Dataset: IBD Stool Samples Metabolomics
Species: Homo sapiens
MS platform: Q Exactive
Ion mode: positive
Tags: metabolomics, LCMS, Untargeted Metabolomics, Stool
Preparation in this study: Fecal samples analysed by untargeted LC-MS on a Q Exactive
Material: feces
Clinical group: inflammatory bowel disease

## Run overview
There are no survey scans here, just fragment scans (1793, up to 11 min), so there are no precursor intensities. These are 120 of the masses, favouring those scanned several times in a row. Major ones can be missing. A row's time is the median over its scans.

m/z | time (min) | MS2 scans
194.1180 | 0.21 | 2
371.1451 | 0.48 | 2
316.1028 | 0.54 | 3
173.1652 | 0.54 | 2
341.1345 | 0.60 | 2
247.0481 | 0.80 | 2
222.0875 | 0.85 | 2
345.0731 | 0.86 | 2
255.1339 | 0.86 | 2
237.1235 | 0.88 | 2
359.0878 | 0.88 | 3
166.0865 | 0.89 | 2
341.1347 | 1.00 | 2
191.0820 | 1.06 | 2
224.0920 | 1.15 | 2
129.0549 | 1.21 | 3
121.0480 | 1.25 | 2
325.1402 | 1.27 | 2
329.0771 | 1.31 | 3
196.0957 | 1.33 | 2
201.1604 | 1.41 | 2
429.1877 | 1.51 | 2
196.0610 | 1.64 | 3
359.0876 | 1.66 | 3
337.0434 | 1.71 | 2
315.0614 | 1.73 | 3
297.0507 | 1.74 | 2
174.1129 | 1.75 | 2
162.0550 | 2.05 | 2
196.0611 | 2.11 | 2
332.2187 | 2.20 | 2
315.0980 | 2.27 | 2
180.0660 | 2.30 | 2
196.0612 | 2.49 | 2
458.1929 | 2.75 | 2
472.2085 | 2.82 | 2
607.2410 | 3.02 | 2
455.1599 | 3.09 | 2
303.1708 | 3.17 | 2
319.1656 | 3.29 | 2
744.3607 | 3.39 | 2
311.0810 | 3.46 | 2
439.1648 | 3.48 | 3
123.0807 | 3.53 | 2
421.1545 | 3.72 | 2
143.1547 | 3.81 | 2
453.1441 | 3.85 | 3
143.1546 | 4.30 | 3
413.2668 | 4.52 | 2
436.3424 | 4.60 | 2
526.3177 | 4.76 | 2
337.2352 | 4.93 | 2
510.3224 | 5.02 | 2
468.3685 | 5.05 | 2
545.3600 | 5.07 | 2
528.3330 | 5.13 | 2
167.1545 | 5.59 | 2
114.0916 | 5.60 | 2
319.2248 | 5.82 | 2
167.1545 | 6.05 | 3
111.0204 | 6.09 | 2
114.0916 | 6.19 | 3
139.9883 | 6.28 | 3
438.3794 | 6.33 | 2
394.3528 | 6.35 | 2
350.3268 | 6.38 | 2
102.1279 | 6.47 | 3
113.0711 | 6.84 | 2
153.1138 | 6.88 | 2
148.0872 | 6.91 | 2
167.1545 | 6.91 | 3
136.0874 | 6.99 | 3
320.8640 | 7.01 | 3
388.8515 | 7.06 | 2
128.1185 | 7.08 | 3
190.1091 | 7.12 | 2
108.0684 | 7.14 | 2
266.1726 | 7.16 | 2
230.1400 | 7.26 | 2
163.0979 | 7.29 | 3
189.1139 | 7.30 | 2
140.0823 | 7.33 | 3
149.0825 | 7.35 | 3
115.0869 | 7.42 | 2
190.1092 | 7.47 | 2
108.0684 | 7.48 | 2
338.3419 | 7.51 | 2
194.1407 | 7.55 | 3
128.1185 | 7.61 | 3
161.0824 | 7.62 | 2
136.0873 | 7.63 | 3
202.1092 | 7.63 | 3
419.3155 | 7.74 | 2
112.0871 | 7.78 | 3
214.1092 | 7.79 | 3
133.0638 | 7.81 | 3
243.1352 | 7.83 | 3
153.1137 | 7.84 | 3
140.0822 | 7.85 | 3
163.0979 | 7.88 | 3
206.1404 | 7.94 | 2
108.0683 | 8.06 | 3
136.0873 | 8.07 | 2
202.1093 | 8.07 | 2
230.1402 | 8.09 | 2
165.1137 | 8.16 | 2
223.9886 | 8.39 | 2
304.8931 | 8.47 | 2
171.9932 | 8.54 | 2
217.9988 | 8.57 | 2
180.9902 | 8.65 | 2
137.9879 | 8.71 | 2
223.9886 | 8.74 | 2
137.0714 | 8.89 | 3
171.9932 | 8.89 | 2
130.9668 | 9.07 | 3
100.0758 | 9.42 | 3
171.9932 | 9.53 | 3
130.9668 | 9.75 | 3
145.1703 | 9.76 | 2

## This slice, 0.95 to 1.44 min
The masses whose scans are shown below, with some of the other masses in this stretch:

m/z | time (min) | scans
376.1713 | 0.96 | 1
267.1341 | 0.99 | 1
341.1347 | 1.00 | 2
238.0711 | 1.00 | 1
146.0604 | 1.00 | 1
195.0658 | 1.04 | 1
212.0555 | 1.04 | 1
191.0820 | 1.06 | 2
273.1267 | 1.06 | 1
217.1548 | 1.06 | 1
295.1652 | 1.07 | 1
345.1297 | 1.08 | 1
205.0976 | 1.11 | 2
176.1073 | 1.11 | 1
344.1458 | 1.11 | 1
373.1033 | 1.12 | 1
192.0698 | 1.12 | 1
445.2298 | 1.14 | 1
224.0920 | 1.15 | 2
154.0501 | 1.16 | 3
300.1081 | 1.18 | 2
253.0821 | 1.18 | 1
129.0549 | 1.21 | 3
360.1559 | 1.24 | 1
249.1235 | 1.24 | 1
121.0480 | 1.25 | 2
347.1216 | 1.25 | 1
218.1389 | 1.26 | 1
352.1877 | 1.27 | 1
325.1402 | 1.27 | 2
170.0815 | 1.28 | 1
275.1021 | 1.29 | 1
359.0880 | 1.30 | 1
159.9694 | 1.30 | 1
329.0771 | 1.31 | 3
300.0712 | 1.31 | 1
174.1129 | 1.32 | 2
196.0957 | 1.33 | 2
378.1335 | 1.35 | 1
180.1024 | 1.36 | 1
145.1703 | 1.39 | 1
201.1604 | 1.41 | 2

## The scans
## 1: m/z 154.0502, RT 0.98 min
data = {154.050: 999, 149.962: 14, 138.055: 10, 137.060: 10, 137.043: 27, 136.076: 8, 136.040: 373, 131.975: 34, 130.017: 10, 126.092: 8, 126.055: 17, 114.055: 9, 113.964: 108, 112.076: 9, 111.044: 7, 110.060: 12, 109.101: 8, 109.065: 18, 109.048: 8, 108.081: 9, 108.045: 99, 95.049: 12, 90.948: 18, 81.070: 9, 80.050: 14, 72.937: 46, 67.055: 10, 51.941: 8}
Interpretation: Likely formula C7H7NO3 ([M+H]+, ion C7H8NO3+). Estimated probability 0.96. Class: Benzene and substituted derivatives.
Peaks:
- m/z 108.045 C6H6NO+ (loss of CH2O2)
- m/z 126.055 C6H8NO2+ (loss of CO)
- m/z 136.040 C7H6NO2+ (loss of H2O)
- m/z 154.050 precursor
Structure candidates for C7H7NO3 [M+H]+, most likely first:
- 0.16 5-Aminosalicylic acid, Nc1ccc(O)c(C(=O)O)c1
- 0.06 Iso-maleimycin, O=C1NC(=O)C2=C1CC(O)C2
- 0.06 2-Amino-5-hydroxybenzoic acid, Nc1ccc(O)cc1C(=O)O
- 0.06 3-Hydroxyanthranilic acid, Nc1c(O)cccc1C(=O)O
- 0.66 other

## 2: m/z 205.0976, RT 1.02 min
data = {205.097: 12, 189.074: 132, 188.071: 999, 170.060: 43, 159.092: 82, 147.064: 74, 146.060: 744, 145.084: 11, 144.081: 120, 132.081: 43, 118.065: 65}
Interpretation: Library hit: Tryptophan; C11H12N2O2; [M+H]+; NC(Cc1c[nH]c2ccccc12)C(=O)O. Alternative with the same formula: O=C(O)CNCc1c[nH]c2ccccc12. (Organoheterocyclic compounds / Indoles and derivatives).
Peaks:
- m/z 118.065 C8H8N+ (loss of C3H5NO2)
- m/z 132.081 C9H10N+ (loss of C2H3NO2)
- m/z 144.081 C10H10N+ (loss of CH3NO2)
- m/z 146.060 C9H8NO+ (loss of C2H5NO)
- m/z 159.092 C10H11N2+ (loss of CH2O2)
- m/z 170.060 C11H8NO+ (loss of H2O + NH3)
- m/z 188.071 C11H10NO2+ (loss of NH3)
- m/z 205.097 precursor

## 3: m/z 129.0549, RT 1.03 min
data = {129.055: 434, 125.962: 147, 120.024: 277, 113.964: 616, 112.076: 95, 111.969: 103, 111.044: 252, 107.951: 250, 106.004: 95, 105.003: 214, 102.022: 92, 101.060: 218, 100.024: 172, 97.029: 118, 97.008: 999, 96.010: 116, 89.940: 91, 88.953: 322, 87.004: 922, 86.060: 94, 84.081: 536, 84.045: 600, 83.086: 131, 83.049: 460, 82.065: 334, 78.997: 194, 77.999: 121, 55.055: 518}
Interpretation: Precursor loses H2O to 111.044, CO to 101.060, CH2O2 to 83.049, C2H2O3 to 55.055. Fragments with one fitting formula: 111.044 C6H7O2+, 101.060 C5H9O2+, 97.029 C5H5O2+, 84.045 C4H6NO+, 83.049 C5H7O+, 55.055 C4H7+. Possible markers: 84.045 (glutamate or glutamine fragment). No confident formula. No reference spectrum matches.

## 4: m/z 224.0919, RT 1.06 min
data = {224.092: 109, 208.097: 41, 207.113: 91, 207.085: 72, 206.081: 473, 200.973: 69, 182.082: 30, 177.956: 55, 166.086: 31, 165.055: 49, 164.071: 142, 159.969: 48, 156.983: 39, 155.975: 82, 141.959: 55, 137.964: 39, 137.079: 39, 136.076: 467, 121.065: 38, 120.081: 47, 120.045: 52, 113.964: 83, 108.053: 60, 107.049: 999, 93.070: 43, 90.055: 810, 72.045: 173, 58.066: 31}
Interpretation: Likely formula C11H13NO4 ([M+H]+, ion C11H14NO4+). Estimated probability 0.98. Class: Carboxylic acids and derivatives.
Peaks:
- m/z 72.045 C3H6NO+
- m/z 90.055 C3H8NO2+
- m/z 93.070 C7H9+
- m/z 107.049 C7H7O+
- m/z 120.045 C7H6NO+
- m/z 120.081 C8H10N+
- m/z 136.076 C8H10NO+ (loss of C3H4O3)
- m/z 164.071 C9H10NO2+ (loss of C2H4O2)
- m/z 165.055 C9H9O3+ (loss of C2H5NO)
- m/z 206.081 C11H12NO3+ (loss of H2O)
- m/z 224.092 precursor
Structure candidates for C11H13NO4 [M+H]+, most likely first:
- 0.13 3-[[2-(4-hydroxyphenyl)acetyl]amino]propanoic acid, O=C(O)CCNC(=O)Cc1ccc(O)cc1 (in silico)
- 0.87 other

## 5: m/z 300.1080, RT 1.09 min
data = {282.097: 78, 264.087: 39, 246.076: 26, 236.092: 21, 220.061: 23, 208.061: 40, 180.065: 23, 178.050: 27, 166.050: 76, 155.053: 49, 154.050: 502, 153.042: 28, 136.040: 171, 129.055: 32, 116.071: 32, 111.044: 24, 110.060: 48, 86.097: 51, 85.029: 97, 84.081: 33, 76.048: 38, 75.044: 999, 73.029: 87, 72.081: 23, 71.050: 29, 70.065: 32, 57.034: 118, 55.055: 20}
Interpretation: Likely formula C13H17NO7 ([M+H]+, ion C13H18NO7+). Estimated probability 0.99.
Peaks:
- m/z 57.034 C3H5O+
- m/z 73.029 C3H5O2+
- m/z 75.044 C3H7O2+
- m/z 85.029 C4H5O2+
- m/z 86.097 C5H12N+
- m/z 110.060 C6H8NO+
- m/z 136.040 C7H6NO2+
- m/z 154.050 C7H8NO3+
- m/z 166.050 C8H8NO3+
- m/z 208.061 C10H10NO4+ (loss of C3H8O3)
- m/z 282.097 C13H16NO6+ (loss of H2O)

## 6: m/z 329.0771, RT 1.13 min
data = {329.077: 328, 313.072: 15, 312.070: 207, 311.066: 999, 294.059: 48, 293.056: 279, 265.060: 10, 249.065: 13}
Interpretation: Likely formula C16H12N2O6 ([M+H]+, ion C16H13N2O6+). Estimated probability 0.94.
Peaks:
- m/z 293.056 C16H9N2O4+ (loss of 2 H2O)
- m/z 311.066 C16H11N2O5+ (loss of H2O)
- m/z 329.077 precursor
Structure candidates for C16H12N2O6 [M+H]+, most likely first:
- 0.16 Actinocin, Cc1c2oc3c(C)ccc(C(=O)O)c3nc-2c(C(=O)O)c(N)c1=O
- 0.10 O=C(O)c1cccc(N=CC=Nc2cccc(C(=O)O)c2O)c1O
- 0.05 O=C(O)c1cc(N=CC=Nc2ccc(O)c(C(=O)O)c2)ccc1O
- 0.04 O=C(O)c1ccc(N=CC=Nc2ccc(C(=O)O)c(O)c2)cc1O
- 0.65 other

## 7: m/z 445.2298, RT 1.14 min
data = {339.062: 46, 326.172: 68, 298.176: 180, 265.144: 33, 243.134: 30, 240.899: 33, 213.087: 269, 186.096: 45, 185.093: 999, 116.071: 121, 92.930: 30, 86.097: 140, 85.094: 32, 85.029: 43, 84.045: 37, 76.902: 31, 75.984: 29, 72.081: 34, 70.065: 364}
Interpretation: Fragments with one fitting formula: 116.071 C5H10NO2+, 86.097 C5H12N+, 70.065 C4H8N+. Possible markers: 70.065 (proline immonium). Tentative formulas, best first: C19H33N4O8+ 0.34. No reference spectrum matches.

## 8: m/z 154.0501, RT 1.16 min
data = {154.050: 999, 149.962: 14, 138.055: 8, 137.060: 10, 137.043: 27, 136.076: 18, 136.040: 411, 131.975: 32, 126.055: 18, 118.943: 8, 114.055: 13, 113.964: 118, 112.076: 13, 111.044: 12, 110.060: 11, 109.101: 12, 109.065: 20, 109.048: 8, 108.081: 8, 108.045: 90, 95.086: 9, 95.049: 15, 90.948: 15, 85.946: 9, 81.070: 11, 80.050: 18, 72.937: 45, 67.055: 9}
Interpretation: Likely formula C7H7NO3 ([M+H]+, ion C7H8NO3+). Estimated probability 0.96. Class: Benzene and substituted derivatives.
Peaks:
- m/z 80.050 C5H6N+ (loss of C2H2O3)
- m/z 108.045 C6H6NO+ (loss of CH2O2)
- m/z 126.055 C6H8NO2+ (loss of CO)
- m/z 136.040 C7H6NO2+ (loss of H2O)
- m/z 154.050 precursor
Structure candidates for C7H7NO3 [M+H]+, most likely first:
- 0.32 5-Aminosalicylic acid, Nc1ccc(O)c(C(=O)O)c1
- 0.06 Iso-maleimycin, O=C1NC(=O)C2=C1CC(O)C2
- 0.06 2-Amino-5-hydroxybenzoic acid, Nc1ccc(O)cc1C(=O)O
- 0.06 3-Hydroxyanthranilic acid, Nc1c(O)cccc1C(=O)O
- 0.50 other

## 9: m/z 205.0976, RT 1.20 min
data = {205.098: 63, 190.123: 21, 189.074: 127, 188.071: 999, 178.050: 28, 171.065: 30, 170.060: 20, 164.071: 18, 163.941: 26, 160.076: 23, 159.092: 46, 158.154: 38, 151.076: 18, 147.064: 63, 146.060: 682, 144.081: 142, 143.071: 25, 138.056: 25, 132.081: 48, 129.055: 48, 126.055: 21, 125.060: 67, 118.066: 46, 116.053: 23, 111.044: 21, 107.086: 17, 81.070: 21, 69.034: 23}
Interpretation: Formula C11H12N2O2, ion [M+H]+. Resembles Tryptophan (NC(Cc1c[nH]c2ccccc12)C(=O)O) but not peak for peak; possibly an isomer. Alternative with the same formula: O=C(O)CNCc1c[nH]c2ccccc12. Class: Organoheterocyclic compounds > Indoles and derivatives.
Peaks:
- m/z 118.066 C8H8N+ (loss of C3H5NO2)
- m/z 132.081 C9H10N+ (loss of C2H3NO2)
- m/z 144.081 C10H10N+ (loss of CH3NO2)
- m/z 146.060 C9H8NO+ (loss of C2H5NO)
- m/z 159.092 C10H11N2+ (loss of CH2O2)
- m/z 160.076 C10H10NO+ (loss of CH3NO)
- m/z 170.060 C11H8NO+ (loss of H2O + NH3)
- m/z 188.071 C11H10NO2+ (loss of NH3)
- m/z 205.098 precursor

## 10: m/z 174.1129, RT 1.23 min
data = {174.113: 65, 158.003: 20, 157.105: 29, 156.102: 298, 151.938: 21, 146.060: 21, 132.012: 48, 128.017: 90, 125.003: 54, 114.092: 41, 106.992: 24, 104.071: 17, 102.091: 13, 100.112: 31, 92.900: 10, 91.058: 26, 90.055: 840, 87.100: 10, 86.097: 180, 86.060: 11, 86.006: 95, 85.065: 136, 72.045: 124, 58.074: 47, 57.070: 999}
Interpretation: The ion is C8H16NO3+. Estimated probability 1.00. Class: Carboxylic acids and derivatives.
Peaks:
- m/z 57.070 C4H9+
- m/z 72.045 C3H6NO+
- m/z 85.065 C5H9O+ (loss of C3H7NO2)
- m/z 86.097 C5H12N+ (loss of C3H4O3)
- m/z 90.055 C3H8NO2+ (loss of C5H8O)
- m/z 114.092 C6H12NO+ (loss of C2H4O2)
- m/z 156.102 C8H14NO2+ (loss of H2O)
- m/z 174.113 precursor

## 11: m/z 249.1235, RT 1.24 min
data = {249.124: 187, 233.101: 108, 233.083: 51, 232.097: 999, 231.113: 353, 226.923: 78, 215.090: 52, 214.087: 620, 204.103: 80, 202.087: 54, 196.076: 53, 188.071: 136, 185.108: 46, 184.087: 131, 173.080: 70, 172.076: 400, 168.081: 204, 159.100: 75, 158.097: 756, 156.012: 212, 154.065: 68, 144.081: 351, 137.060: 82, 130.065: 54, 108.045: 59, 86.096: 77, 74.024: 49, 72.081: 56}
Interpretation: Likely formula C13H16N2O3 ([M+H]+, ion C13H17N2O3+). Estimated probability 0.78.
Peaks:
- m/z 72.081 C4H10N+
- m/z 74.024 C2H4NO2+
- m/z 86.096 C5H12N+
- m/z 108.045 C6H6NO+
- m/z 130.065 C9H8N+
- m/z 137.060 C8H9O2+
- m/z 144.081 C10H10N+
- m/z 154.065 C11H8N+
- m/z 158.097 C11H12N+ (loss of C2H5NO3)
- m/z 168.081 C12H10N+
- m/z 172.076 C11H10NO+ (loss of C2H7NO2)
- m/z 185.108 C12H13N2+ (loss of CH2O2 + H2O)
- m/z 188.071 C11H10NO2+ (loss of C2H7NO)
- m/z 196.076 C13H10NO+ (loss of 2 H2O + NH3)
- m/z 202.087 C12H12NO2+ (loss of CH5NO)
- m/z 204.103 C12H14NO2+ (loss of CH3NO)
- m/z 214.087 C13H12NO2+ (loss of H2O + NH3)
- m/z 231.113 C13H15N2O2+ (loss of H2O)
- m/z 232.097 C13H14NO3+ (loss of NH3)
- m/z 249.124 precursor
Structure candidates for C13H16N2O3 [M+H]+, most likely first:
- 0.19 2-amino-3-[2-(2-hydroxyethyl)-1H-indol-3-yl]propanoic acid, NC(Cc1c(CCO)[nH]c2ccccc12)C(=O)O
- 0.03 NC(CC12OCCC1Nc1ccccc12)C(=O)O
- 0.03 NC(CC12CCOC1Nc1ccccc12)C(=O)O
- 0.75 other

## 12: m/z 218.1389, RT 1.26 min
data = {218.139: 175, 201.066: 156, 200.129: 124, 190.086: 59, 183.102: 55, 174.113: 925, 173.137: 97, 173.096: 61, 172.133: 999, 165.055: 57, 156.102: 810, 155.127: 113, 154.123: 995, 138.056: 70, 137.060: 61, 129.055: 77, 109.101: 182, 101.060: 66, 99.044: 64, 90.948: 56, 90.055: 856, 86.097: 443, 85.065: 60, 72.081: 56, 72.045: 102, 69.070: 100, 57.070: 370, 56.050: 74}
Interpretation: The ion is C10H20NO4+. Estimated probability 1.00.
Peaks:
- m/z 56.050 C3H6N+
- m/z 57.070 C4H9+
- m/z 69.070 C5H9+
- m/z 72.045 C3H6NO+
- m/z 72.081 C4H10N+
- m/z 85.065 C5H9O+
- m/z 86.097 C5H12N+
- m/z 90.055 C3H8NO2+
- m/z 99.044 C5H7O2+
- m/z 101.060 C5H9O2+
- m/z 109.101 C8H13+
- m/z 129.055 C6H9O3+ (loss of C4H11NO)
- m/z 137.060 C8H9O2+
- m/z 138.056 C7H8NO2+
- m/z 154.123 C9H16NO+ (loss of CH2O2 + H2O)
- m/z 156.102 C8H14NO2+ (loss of C2H6O2)
- m/z 172.133 C9H18NO2+ (loss of CH2O2)
- m/z 174.113 C8H16NO3+ (loss of C2H4O)
- m/z 183.102 C10H15O3+ (loss of H2O + NH3)
- m/z 200.129 C10H18NO3+ (loss of H2O)
- m/z 218.139 precursor

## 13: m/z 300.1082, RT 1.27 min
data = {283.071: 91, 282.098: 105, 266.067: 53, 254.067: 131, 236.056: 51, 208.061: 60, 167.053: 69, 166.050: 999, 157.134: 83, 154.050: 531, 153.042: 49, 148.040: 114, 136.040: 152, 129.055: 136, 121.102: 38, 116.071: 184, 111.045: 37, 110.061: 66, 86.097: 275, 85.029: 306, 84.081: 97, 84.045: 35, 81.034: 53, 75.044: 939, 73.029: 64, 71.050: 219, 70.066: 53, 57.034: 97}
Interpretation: Likely formula C13H17NO7 ([M+H]+, ion C13H18NO7+). Estimated probability 0.96.
Peaks:
- m/z 57.034 C3H5O+
- m/z 70.066 C4H8N+
- m/z 71.050 C4H7O+
- m/z 73.029 C3H5O2+
- m/z 75.044 C3H7O2+
- m/z 81.034 C5H5O+
- m/z 84.081 C5H10N+
- m/z 85.029 C4H5O2+
- m/z 86.097 C5H12N+
- m/z 110.061 C6H8NO+
- m/z 116.071 C5H10NO2+
- m/z 129.055 C6H9O3+
- m/z 136.040 C7H6NO2+
- m/z 148.040 C8H6NO2+
- m/z 154.050 C7H8NO3+
- m/z 166.050 C8H8NO3+
- m/z 208.061 C10H10NO4+ (loss of C3H8O3)
- m/z 236.056 C11H10NO5+
- m/z 254.067 C11H12NO6+ (loss of C2H6O)
- m/z 266.067 C12H12NO6+
- m/z 282.098 C13H16NO6+ (loss of H2O)

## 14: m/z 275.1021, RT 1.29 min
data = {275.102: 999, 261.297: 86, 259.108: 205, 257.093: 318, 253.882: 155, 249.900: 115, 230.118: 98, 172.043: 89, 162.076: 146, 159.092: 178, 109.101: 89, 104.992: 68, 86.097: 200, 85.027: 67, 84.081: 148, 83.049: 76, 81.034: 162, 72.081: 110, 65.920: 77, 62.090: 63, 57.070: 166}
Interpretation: Precursor loses H2O to 257.093. Tentative formulas, best first: C14H15N2O4+ 0.76. Top candidate: [M+H]+ of C14H14N2O4. If C14H15N2O4+: fragments: 257.093 C14H13N2O3+, 159.092 C10H11N2+, 84.081 C5H10N+, 83.049 C5H7O+, 81.034 C5H5O+, 72.081 C4H10N+, 57.070 C4H9+. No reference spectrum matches.

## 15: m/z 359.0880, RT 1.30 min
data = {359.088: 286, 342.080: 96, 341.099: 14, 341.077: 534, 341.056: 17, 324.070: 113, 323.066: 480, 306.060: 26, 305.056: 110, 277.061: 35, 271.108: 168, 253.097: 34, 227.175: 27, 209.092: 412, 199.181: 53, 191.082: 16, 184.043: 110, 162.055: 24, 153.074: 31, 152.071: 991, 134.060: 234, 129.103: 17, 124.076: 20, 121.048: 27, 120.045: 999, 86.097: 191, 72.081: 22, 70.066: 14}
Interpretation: Precursor loses H2O to 341.077, 2 H2O to 323.066, 3 H2O to 305.056. Tentative formulas, best first: C17H15N2O7+ 0.90. Top candidate: [M+H]+ of C17H14N2O7. If C17H15N2O7+: peaks explained: 341.077 C17H13N2O6+, 323.066 C17H11N2O5+, 305.056 C17H9N2O4+, 271.108 C15H15N2O3+, 152.071 C8H10NO2+, 134.060 C8H8NO+, 120.045 C7H6NO+. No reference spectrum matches.

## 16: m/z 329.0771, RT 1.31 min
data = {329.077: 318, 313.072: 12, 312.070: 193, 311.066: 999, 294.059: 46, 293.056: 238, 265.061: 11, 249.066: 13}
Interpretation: Likely formula C16H12N2O6 ([M+H]+, ion C16H13N2O6+). Estimated probability 0.94.
Peaks:
- m/z 293.056 C16H9N2O4+ (loss of 2 H2O)
- m/z 311.066 C16H11N2O5+ (loss of H2O)
- m/z 329.077 precursor
Structure candidates for C16H12N2O6 [M+H]+, most likely first:
- 0.16 Actinocin, Cc1c2oc3c(C)ccc(C(=O)O)c3nc-2c(C(=O)O)c(N)c1=O
- 0.10 O=C(O)c1cccc(N=CC=Nc2cccc(C(=O)O)c2O)c1O
- 0.05 O=C(O)c1cc(N=CC=Nc2ccc(O)c(C(=O)O)c2)ccc1O
- 0.04 O=C(O)c1ccc(N=CC=Nc2ccc(C(=O)O)c(O)c2)cc1O
- 0.65 other

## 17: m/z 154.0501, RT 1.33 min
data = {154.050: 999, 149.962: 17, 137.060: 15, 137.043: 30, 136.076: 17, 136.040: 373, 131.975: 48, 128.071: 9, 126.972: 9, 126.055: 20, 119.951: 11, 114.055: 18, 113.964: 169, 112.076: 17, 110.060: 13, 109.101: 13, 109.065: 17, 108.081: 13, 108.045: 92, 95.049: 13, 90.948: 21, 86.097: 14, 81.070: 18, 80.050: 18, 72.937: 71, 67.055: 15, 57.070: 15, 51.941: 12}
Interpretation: Likely formula C7H7NO3 ([M+H]+, ion C7H8NO3+). Estimated probability 0.96. Class: Benzene and substituted derivatives.
Peaks:
- m/z 67.055 C5H7+ (loss of C2HNO3)
- m/z 80.050 C5H6N+ (loss of C2H2O3)
- m/z 108.045 C6H6NO+ (loss of CH2O2)
- m/z 126.055 C6H8NO2+ (loss of CO)
- m/z 136.040 C7H6NO2+ (loss of H2O)
- m/z 154.050 precursor
Structure candidates for C7H7NO3 [M+H]+, most likely first:
- 0.16 5-Aminosalicylic acid, Nc1ccc(O)c(C(=O)O)c1
- 0.06 Iso-maleimycin, O=C1NC(=O)C2=C1CC(O)C2
- 0.06 2-Amino-5-hydroxybenzoic acid, Nc1ccc(O)cc1C(=O)O
- 0.06 3-Hydroxyanthranilic acid, Nc1c(O)cccc1C(=O)O
- 0.66 other

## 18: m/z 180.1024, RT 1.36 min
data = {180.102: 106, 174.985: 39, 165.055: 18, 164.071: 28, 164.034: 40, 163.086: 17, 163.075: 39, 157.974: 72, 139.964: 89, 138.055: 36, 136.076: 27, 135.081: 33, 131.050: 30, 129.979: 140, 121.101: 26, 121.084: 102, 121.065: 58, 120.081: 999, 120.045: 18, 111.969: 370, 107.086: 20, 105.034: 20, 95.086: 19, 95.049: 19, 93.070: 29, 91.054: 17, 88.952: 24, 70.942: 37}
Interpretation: Methyl l-phenylalaninate, COC(=O)C(N)Cc1ccccc1; C10H13NO2, [M+H]+. No standard was run. Estimated probability 0.97. Class: Carboxylic acids and derivatives.
Peaks:
- m/z 120.081 C8H10N+ phenylalanine immonium
- m/z 121.065 C8H9O+ (loss of C2H5NO)
- m/z 180.102 precursor
Structure candidates for C10H13NO2 [M+H]+, most likely first:
- 0.97 Methyl l-phenylalaninate, COC(=O)C(N)Cc1ccccc1
- 0.03 other

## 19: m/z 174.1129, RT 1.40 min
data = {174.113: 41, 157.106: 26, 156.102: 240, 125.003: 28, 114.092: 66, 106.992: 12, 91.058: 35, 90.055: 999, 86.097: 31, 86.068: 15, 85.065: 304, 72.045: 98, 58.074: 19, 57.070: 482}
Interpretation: Likely formula C8H15NO3 ([M+H]+, ion C8H16NO3+). Estimated probability 1.00. Class: Carboxylic acids and derivatives.
Peaks:
- m/z 57.070 C4H9+
- m/z 72.045 C3H6NO+
- m/z 85.065 C5H9O+ (loss of C3H7NO2)
- m/z 90.055 C3H8NO2+ (loss of C5H8O)
- m/z 114.092 C6H12NO+ (loss of C2H4O2)
- m/z 156.102 C8H14NO2+ (loss of H2O)
- m/z 174.113 precursor

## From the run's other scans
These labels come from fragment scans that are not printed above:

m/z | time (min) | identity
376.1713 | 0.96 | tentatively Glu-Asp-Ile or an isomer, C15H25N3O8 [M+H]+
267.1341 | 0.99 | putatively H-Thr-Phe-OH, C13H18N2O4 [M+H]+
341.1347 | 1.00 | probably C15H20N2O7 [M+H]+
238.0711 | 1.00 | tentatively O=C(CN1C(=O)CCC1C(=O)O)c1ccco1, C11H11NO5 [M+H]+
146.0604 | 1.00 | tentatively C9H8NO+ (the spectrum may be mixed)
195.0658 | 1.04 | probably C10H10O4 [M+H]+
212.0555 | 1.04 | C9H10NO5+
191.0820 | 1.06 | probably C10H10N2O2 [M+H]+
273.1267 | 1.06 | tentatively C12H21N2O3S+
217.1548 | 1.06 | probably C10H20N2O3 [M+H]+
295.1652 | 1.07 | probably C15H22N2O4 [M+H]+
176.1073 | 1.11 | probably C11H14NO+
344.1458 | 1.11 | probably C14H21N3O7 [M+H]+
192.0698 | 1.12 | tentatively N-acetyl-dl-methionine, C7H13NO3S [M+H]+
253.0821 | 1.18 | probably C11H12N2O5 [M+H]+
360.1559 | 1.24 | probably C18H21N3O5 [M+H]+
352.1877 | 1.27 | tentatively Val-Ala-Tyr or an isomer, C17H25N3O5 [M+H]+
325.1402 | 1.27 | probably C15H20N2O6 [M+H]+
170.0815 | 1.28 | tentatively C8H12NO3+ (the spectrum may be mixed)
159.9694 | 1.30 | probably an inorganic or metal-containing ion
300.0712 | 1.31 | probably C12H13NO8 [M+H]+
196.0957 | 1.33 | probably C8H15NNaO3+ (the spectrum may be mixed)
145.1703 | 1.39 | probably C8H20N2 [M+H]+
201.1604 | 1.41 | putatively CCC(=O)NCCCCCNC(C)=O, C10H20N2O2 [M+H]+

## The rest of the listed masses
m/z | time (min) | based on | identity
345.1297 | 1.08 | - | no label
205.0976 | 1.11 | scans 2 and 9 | putatively Tryptophan or an isomer, C11H12N2O2 [M+H]+
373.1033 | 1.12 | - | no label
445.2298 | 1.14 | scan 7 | no label
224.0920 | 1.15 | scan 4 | probably C11H13NO4 [M+H]+
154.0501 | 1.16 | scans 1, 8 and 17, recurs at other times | probably C7H7NO3 [M+H]+ (perhaps background, or a peak's tail)
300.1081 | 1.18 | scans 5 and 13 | probably C13H17NO7 [M+H]+
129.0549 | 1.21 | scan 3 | no label
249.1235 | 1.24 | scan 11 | probably C13H16N2O3 [M+H]+
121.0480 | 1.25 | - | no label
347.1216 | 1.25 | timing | probably [M+Na]+ of the molecule that gives 325.1402 (C15H20N2O6)
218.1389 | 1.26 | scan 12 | C10H20NO4+
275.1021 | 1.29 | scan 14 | no label
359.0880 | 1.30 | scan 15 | no label
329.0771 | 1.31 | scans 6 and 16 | probably C16H12N2O6 [M+H]+
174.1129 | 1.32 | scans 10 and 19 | probably C8H15NO3 [M+H]+
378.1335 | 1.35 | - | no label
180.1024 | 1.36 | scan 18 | Methyl l-phenylalaninate, C10H13NO2 [M+H]+

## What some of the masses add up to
- At 1.27 min, 2 masses probably come from one molecule, C15H20N2O6: 325.1402 [M+H]+ and 347.1216 [M+Na]+.